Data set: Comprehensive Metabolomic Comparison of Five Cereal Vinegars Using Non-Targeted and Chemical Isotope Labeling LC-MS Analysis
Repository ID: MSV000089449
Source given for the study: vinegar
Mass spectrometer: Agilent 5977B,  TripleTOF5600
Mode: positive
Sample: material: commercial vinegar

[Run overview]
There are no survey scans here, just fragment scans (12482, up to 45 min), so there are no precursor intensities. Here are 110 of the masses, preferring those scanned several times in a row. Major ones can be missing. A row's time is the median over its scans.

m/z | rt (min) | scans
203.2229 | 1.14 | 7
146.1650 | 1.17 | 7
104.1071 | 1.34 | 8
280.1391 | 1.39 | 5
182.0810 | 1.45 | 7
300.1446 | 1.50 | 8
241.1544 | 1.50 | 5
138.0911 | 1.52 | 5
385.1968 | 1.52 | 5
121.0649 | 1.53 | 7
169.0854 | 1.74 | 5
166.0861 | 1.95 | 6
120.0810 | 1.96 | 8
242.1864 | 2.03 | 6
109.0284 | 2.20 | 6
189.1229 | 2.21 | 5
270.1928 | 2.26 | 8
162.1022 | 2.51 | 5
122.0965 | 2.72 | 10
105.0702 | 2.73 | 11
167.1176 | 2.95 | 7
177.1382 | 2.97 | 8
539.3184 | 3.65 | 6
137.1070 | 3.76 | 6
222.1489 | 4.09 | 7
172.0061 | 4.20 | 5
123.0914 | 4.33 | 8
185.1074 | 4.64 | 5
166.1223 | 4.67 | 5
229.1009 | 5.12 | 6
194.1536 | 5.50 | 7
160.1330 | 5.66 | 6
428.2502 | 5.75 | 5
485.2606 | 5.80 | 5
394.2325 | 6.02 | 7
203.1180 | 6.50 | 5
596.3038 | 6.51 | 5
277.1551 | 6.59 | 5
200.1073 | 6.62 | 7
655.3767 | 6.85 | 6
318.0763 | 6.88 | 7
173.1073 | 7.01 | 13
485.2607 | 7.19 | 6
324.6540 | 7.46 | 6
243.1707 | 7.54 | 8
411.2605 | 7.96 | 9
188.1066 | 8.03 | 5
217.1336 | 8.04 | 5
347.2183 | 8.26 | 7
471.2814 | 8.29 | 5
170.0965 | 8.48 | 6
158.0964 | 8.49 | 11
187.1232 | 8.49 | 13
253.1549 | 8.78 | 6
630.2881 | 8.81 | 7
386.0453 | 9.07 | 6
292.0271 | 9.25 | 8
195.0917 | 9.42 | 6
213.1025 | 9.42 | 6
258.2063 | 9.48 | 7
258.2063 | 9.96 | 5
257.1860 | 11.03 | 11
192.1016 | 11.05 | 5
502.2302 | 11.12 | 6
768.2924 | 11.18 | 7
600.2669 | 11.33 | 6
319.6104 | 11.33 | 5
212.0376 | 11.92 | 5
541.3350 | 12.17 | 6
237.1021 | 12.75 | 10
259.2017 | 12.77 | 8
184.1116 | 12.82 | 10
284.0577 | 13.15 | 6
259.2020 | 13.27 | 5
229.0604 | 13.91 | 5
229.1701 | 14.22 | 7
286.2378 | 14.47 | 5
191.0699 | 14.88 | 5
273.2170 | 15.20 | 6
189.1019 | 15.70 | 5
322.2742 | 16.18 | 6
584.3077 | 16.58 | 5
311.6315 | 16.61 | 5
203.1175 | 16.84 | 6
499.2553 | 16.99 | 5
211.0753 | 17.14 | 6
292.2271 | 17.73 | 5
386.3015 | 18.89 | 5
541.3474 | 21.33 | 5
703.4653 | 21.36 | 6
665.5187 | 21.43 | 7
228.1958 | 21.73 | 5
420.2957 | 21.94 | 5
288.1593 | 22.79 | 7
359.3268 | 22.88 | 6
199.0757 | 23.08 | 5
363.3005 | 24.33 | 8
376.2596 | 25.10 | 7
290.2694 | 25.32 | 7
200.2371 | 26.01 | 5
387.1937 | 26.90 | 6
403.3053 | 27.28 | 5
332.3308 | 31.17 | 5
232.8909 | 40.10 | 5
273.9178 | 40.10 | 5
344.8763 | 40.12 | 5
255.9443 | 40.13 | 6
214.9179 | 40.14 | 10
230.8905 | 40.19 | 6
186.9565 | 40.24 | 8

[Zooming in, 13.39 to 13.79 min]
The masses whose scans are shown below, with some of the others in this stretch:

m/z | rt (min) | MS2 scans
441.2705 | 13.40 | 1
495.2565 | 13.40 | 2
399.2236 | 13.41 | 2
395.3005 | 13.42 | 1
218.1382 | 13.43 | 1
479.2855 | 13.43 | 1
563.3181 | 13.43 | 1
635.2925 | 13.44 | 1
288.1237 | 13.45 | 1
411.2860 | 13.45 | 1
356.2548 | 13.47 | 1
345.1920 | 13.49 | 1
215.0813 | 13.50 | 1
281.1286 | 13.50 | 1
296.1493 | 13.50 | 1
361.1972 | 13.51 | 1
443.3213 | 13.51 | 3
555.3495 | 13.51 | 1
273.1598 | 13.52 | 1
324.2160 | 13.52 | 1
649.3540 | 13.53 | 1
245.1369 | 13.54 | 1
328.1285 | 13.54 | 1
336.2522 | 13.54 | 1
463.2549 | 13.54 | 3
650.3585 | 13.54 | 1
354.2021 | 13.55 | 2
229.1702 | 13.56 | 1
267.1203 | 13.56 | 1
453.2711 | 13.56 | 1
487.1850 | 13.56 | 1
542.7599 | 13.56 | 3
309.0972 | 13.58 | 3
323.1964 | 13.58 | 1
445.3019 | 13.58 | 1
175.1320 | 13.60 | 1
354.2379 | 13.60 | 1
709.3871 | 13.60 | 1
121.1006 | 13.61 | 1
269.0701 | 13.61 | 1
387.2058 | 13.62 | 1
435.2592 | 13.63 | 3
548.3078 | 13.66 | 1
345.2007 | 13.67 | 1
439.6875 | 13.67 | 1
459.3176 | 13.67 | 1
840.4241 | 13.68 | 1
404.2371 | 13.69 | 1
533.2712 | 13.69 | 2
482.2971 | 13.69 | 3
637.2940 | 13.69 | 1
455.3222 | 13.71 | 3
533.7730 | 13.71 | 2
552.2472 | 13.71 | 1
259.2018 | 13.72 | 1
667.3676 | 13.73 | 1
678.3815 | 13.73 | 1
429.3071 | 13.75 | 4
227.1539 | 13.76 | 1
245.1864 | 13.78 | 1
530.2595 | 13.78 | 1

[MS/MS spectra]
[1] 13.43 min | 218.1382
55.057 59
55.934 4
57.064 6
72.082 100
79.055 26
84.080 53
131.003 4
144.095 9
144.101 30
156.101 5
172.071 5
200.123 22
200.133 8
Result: Ion formula C10H20NO4+; adduct and structure open. Estimated probability 1.00. Class: Carboxylic acids and derivatives.
Assigned peaks:
- 72.082 C4H10N+
- 79.055 C6H7+
- 84.080 C5H10N+
- 144.101 C7H14NO2+

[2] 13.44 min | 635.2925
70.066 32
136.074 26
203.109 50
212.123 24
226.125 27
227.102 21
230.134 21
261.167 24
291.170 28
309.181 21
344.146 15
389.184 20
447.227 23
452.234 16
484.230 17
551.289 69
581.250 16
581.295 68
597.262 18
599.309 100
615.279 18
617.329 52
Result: By mass alone: 70.066 C4H8N+. Possible markers: 70.066 (proline immonium). Formula: undetermined. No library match.

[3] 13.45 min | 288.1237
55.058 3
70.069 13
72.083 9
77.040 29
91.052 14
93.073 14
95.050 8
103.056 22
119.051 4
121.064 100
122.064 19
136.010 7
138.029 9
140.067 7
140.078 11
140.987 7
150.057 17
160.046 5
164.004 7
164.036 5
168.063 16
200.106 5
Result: Best ion formula, uncertain: C16H18NO4+. Some main peaks are unassigned, so the spectrum may be mixed.

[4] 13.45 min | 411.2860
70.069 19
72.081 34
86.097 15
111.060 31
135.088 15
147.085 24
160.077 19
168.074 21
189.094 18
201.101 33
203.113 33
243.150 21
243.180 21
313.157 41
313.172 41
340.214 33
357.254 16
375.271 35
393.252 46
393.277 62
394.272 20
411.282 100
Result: Losses from the precursor: H2O to 393.277. By mass alone: 86.097 C5H12N+, 72.081 C4H10N+. Possible markers: 86.097 (leucine or isoleucine immonium). Formula: undetermined. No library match.

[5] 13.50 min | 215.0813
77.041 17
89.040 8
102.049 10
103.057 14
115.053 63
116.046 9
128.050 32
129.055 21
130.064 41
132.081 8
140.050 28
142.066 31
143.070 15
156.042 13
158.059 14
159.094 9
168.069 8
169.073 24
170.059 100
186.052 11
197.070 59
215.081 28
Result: Ion formula C12H11N2O2+; adduct and structure open. This ion alone may not settle the call.

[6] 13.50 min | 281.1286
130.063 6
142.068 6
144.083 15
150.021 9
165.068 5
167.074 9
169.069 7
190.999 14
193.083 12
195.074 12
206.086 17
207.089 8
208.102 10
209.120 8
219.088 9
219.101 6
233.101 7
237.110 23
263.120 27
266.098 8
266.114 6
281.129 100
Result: Ion C17H17N2O2+, likely [M+H]+ of C17H16N2O2; structure open.

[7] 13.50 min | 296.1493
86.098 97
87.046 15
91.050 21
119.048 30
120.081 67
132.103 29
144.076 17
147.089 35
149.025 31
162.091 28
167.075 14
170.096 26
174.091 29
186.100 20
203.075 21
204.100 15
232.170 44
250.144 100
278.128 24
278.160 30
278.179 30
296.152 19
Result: Ion C15H22NO5+, likely [M+H]+ of C15H21NO5; structure open. Estimated probability 0.82.
Assigned peaks:
- 86.098 C5H12N+
- 119.048 C8H7O+
- 120.081 C8H10N+
- 132.103 C6H14NO2+
- 149.025 C8H5O3+
- 167.075 C12H9N+•
- 170.096 C12H12N+
- 174.091 C11H12NO+
- 250.144 C14H20NO3+
- 296.152 precursor

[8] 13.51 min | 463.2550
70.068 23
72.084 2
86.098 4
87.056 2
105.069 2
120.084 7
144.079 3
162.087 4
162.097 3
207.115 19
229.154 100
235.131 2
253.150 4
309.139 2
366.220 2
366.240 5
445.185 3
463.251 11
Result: Ion C23H35N4O6+, likely [M+H]+ of C23H34N4O6; structure open. Estimated probability 0.96.
Assigned peaks:
- 162.087 C5H12N3O3+
- 207.115 C11H15N2O2+
- 229.154 C11H21N2O3+
- 253.150 C8H21N4O5+
- 366.240 C19H32N3O4+
- 463.251 precursor
Candidates for C23H34N4O6 [M+H]+, with the chance of each:
- 0.06 CC(C)CC(NC(=O)C1CCCN1C(=O)C(Cc1ccccc1)NC(=O)C(N)CO)C(=O)O (in silico)
- 0.05 CCC(C)C(NC(=O)C1CCCN1C(=O)C(Cc1ccccc1)NC(=O)C(N)CO)C(=O)O (in silico)
- 0.89 something else

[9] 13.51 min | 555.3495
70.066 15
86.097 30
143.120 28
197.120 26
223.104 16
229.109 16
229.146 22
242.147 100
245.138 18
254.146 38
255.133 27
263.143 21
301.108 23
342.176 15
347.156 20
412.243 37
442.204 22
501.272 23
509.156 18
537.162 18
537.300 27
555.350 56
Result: By mass alone: 86.097 C5H12N+, 70.066 C4H8N+. Possible markers: 86.097 (leucine or isoleucine immonium), 70.066 (proline immonium). Formula: undetermined. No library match.

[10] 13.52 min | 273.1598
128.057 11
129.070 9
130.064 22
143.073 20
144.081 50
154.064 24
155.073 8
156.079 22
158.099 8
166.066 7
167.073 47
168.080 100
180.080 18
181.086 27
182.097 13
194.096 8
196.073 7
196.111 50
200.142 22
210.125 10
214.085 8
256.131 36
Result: Best ion formula, uncertain: C16H21N2O2+. This ion alone may not settle the call.

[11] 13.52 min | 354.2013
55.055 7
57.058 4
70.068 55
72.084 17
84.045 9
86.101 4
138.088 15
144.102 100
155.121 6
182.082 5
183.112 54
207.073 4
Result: Ion C17H28N3O5+, likely [M+H]+ of C17H27N3O5; structure open. Estimated probability 0.79. Class: Carboxylic acids and derivatives.
Assigned peaks:
- 55.055 C4H7+
- 84.045 C4H6NO+
- 138.088 C3H12N3O3+
- 144.102 C7H14NO2+
- 182.082 C9H12NO3+
- 183.112 C9H15N2O2+
Candidates for C17H27N3O5 [M+H]+, with the chance of each:
- 0.14 CCOC(=O)C1CCCN1C(=O)C(NC(=O)C1CCC(=O)N1)C(C)C (in silico)
- 0.86 something else

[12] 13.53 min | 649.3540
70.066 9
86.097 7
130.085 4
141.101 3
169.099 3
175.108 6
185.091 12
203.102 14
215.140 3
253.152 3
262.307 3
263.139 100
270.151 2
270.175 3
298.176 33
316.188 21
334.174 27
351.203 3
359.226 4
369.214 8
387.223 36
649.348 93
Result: By mass alone: 86.097 C5H12N+, 70.066 C4H8N+. Formula: undetermined. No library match.

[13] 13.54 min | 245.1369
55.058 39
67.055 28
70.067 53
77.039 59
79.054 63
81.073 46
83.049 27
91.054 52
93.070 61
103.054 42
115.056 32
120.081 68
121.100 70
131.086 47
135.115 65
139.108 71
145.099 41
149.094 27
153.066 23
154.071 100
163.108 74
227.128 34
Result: Losses from the precursor: H2O to 227.128. By mass alone: 131.086 C10H11+, 120.081 C8H10N+, 103.054 C8H7+, 93.070 C7H9+, 91.054 C7H7+, 79.054 C6H7+, 77.039 C6H5+, 67.055 C5H7+. Possible markers: 120.081 (phenylalanine immonium), 91.054 (benzyl or tropylium). Formula: undetermined. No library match.

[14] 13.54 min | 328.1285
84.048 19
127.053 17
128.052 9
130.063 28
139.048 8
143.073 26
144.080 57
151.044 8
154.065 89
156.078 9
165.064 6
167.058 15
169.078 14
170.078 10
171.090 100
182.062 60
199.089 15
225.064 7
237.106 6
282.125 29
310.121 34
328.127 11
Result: Ion C17H18N3O4+, likely [M+H]+ of C17H17N3O4; structure open. Estimated probability 0.95.
Assigned peaks:
- 143.073 C10H9N+•
- 144.080 C10H10N+
- 154.065 C11H8N+
- 156.078 C6H10N3O2+
- 167.058 C8H9NO3+•
- 182.062 C12H8NO+
- 282.125 C16H16N3O2+
- 310.121 C17H16N3O3+
- 328.127 precursor

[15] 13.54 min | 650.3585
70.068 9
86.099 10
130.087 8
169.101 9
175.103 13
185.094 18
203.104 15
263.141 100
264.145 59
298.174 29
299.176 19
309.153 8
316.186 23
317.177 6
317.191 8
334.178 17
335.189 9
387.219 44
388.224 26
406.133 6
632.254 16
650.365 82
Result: Ion C31H49N6O9+, likely [M+H]+ of C31H48N6O9; structure open. Estimated probability 0.91. Class: Polypeptides. What was isolated is the M+1 isotope of that ion.

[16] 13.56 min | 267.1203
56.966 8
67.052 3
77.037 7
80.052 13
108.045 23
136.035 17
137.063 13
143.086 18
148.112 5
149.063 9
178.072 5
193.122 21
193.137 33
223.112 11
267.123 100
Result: Best ion formula, uncertain: C12H20NaO5+. This ion alone may not settle the call.

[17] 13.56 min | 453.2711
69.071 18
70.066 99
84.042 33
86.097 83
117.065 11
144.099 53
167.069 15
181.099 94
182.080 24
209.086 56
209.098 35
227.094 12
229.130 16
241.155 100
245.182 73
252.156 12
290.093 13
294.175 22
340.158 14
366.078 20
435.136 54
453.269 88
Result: Best ion formula, uncertain: C22H37N4O6+. Estimated probability 0.57.
Assigned peaks:
- 69.071 C5H9+
- 70.066 C4H8N+
- 86.097 C5H12N+
- 117.065 C4H9N2O2+
- 167.069 C7H9N3O2+•
- 181.099 C9H13N2O2+
- 209.098 C15H13O+
- 227.094 C12H11N4O+
- 229.130 C9H17N4O3+
- 241.155 C12H21N2O3+
- 252.156 C9H22N3O5+
- 294.175 C19H22N2O+•
- 453.269 precursor

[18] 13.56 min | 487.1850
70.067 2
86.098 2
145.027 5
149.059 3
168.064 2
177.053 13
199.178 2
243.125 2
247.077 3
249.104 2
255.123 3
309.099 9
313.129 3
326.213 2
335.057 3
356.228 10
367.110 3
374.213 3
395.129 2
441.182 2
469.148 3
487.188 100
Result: Losses from the precursor: CH2O2 to 441.182. By mass alone: 86.098 C5H12N+. Formula: undetermined. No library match.

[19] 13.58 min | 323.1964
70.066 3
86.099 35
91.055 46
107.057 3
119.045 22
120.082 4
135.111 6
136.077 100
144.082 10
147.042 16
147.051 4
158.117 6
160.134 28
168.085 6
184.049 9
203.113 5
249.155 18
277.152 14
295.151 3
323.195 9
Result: Ion C17H27N2O4+, likely [M+H]+ of C17H26N2O4; structure open. Estimated probability 0.92. Class: Carboxylic acids and derivatives.
Assigned peaks:
- 91.055 C7H7+
- 119.045 C3H7N2O3+
- 136.077 C8H10NO+
- 144.082 C10H10N+
- 160.134 C8H18NO2+
- 323.195 precursor
Candidates for C17H26N2O4 [M+H]+, with the chance of each:
- 0.16 CCOC(=O)C(CC(C)C)NC(=O)C(N)Cc1ccc(O)cc1
- 0.84 something else

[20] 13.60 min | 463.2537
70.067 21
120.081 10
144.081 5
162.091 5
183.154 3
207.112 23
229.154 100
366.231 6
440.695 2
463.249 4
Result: By mass alone: 144.081 C10H10N+, 120.081 C8H10N+. Formula: undetermined. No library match.

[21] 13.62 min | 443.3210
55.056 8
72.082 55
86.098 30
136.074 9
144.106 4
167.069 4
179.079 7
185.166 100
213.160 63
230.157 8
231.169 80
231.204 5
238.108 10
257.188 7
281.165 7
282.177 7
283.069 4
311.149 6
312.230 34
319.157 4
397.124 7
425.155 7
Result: Ion C22H43N4O5+, likely [M+H]+ of C22H42N4O5; structure open. Estimated probability 0.94. Class: Polypeptides.
Assigned peaks:
- 86.098 C5H12N+
- 179.079 C4H11N4O4+
- 185.166 C10H21N2O+
- 213.160 C11H21N2O2+
- 238.108 C12H16NO4+
- 257.188 C13H25N2O3+
- 312.230 C16H30N3O3+
Candidates for C22H42N4O5 [M+H]+, with the chance of each:
- 0.11 CC(C)CC(NC(=O)C(NC(=O)C(CC(C)C)NC(=O)C(N)C(C)C)C(C)C)C(=O)O
- 0.89 something else

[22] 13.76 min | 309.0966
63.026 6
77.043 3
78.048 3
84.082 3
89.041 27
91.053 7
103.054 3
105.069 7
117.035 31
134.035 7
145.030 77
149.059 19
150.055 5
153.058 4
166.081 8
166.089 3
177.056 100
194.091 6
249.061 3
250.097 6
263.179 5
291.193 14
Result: Best ion formula, uncertain: C15H17O7+. This scan alone may not settle the call. Estimated probability 0.80.
Assigned peaks:
- 91.053 C7H7+
- 145.030 C9H5O2+
- 177.056 C10H9O3+

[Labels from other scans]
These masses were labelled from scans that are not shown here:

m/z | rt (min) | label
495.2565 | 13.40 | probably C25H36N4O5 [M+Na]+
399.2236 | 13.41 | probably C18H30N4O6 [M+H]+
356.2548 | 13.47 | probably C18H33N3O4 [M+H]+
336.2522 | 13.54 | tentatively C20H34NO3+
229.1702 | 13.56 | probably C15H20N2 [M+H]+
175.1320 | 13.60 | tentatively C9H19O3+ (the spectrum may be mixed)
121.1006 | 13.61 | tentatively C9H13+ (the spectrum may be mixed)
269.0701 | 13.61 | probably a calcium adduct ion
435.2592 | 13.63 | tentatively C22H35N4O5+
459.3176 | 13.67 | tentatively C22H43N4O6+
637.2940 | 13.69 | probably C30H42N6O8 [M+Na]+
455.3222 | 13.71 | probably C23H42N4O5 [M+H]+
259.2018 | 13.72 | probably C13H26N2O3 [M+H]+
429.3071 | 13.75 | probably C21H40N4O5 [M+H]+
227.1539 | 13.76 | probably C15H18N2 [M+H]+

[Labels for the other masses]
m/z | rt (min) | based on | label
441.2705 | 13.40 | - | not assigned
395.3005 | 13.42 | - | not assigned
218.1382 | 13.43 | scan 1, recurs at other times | C10H20NO4+ (perhaps background, or a peak's tail)
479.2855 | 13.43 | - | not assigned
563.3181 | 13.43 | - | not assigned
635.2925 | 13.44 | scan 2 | not assigned
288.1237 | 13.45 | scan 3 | tentatively C16H18NO4+ (the spectrum may be mixed)
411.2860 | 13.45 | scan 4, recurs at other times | not assigned (perhaps background, or a peak's tail)
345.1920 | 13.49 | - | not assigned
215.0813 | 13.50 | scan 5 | probably C12H11N2O2+
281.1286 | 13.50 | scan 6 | probably C17H16N2O2 [M+H]+
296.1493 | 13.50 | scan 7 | probably C15H21NO5 [M+H]+
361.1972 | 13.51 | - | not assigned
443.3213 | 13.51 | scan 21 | probably C22H42N4O5 [M+H]+
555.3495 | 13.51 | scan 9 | not assigned
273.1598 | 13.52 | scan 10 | tentatively C16H21N2O2+
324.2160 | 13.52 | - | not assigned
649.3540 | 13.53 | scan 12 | not assigned
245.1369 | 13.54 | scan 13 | not assigned
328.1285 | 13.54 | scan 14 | probably C17H17N3O4 [M+H]+
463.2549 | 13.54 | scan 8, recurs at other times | probably C23H34N4O6 [M+H]+ (perhaps background, or a peak's tail)
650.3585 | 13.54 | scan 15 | perhaps an isotope peak of C31H49N6O9+
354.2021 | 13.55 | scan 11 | probably C17H27N3O5 [M+H]+
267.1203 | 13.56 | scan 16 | tentatively C12H20NaO5+
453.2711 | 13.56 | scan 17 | tentatively C22H37N4O6+
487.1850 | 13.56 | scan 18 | not assigned
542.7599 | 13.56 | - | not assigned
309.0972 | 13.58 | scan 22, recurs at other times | tentatively C15H17O7+ (perhaps background, or a peak's tail)
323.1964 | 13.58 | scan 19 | probably C17H26N2O4 [M+H]+
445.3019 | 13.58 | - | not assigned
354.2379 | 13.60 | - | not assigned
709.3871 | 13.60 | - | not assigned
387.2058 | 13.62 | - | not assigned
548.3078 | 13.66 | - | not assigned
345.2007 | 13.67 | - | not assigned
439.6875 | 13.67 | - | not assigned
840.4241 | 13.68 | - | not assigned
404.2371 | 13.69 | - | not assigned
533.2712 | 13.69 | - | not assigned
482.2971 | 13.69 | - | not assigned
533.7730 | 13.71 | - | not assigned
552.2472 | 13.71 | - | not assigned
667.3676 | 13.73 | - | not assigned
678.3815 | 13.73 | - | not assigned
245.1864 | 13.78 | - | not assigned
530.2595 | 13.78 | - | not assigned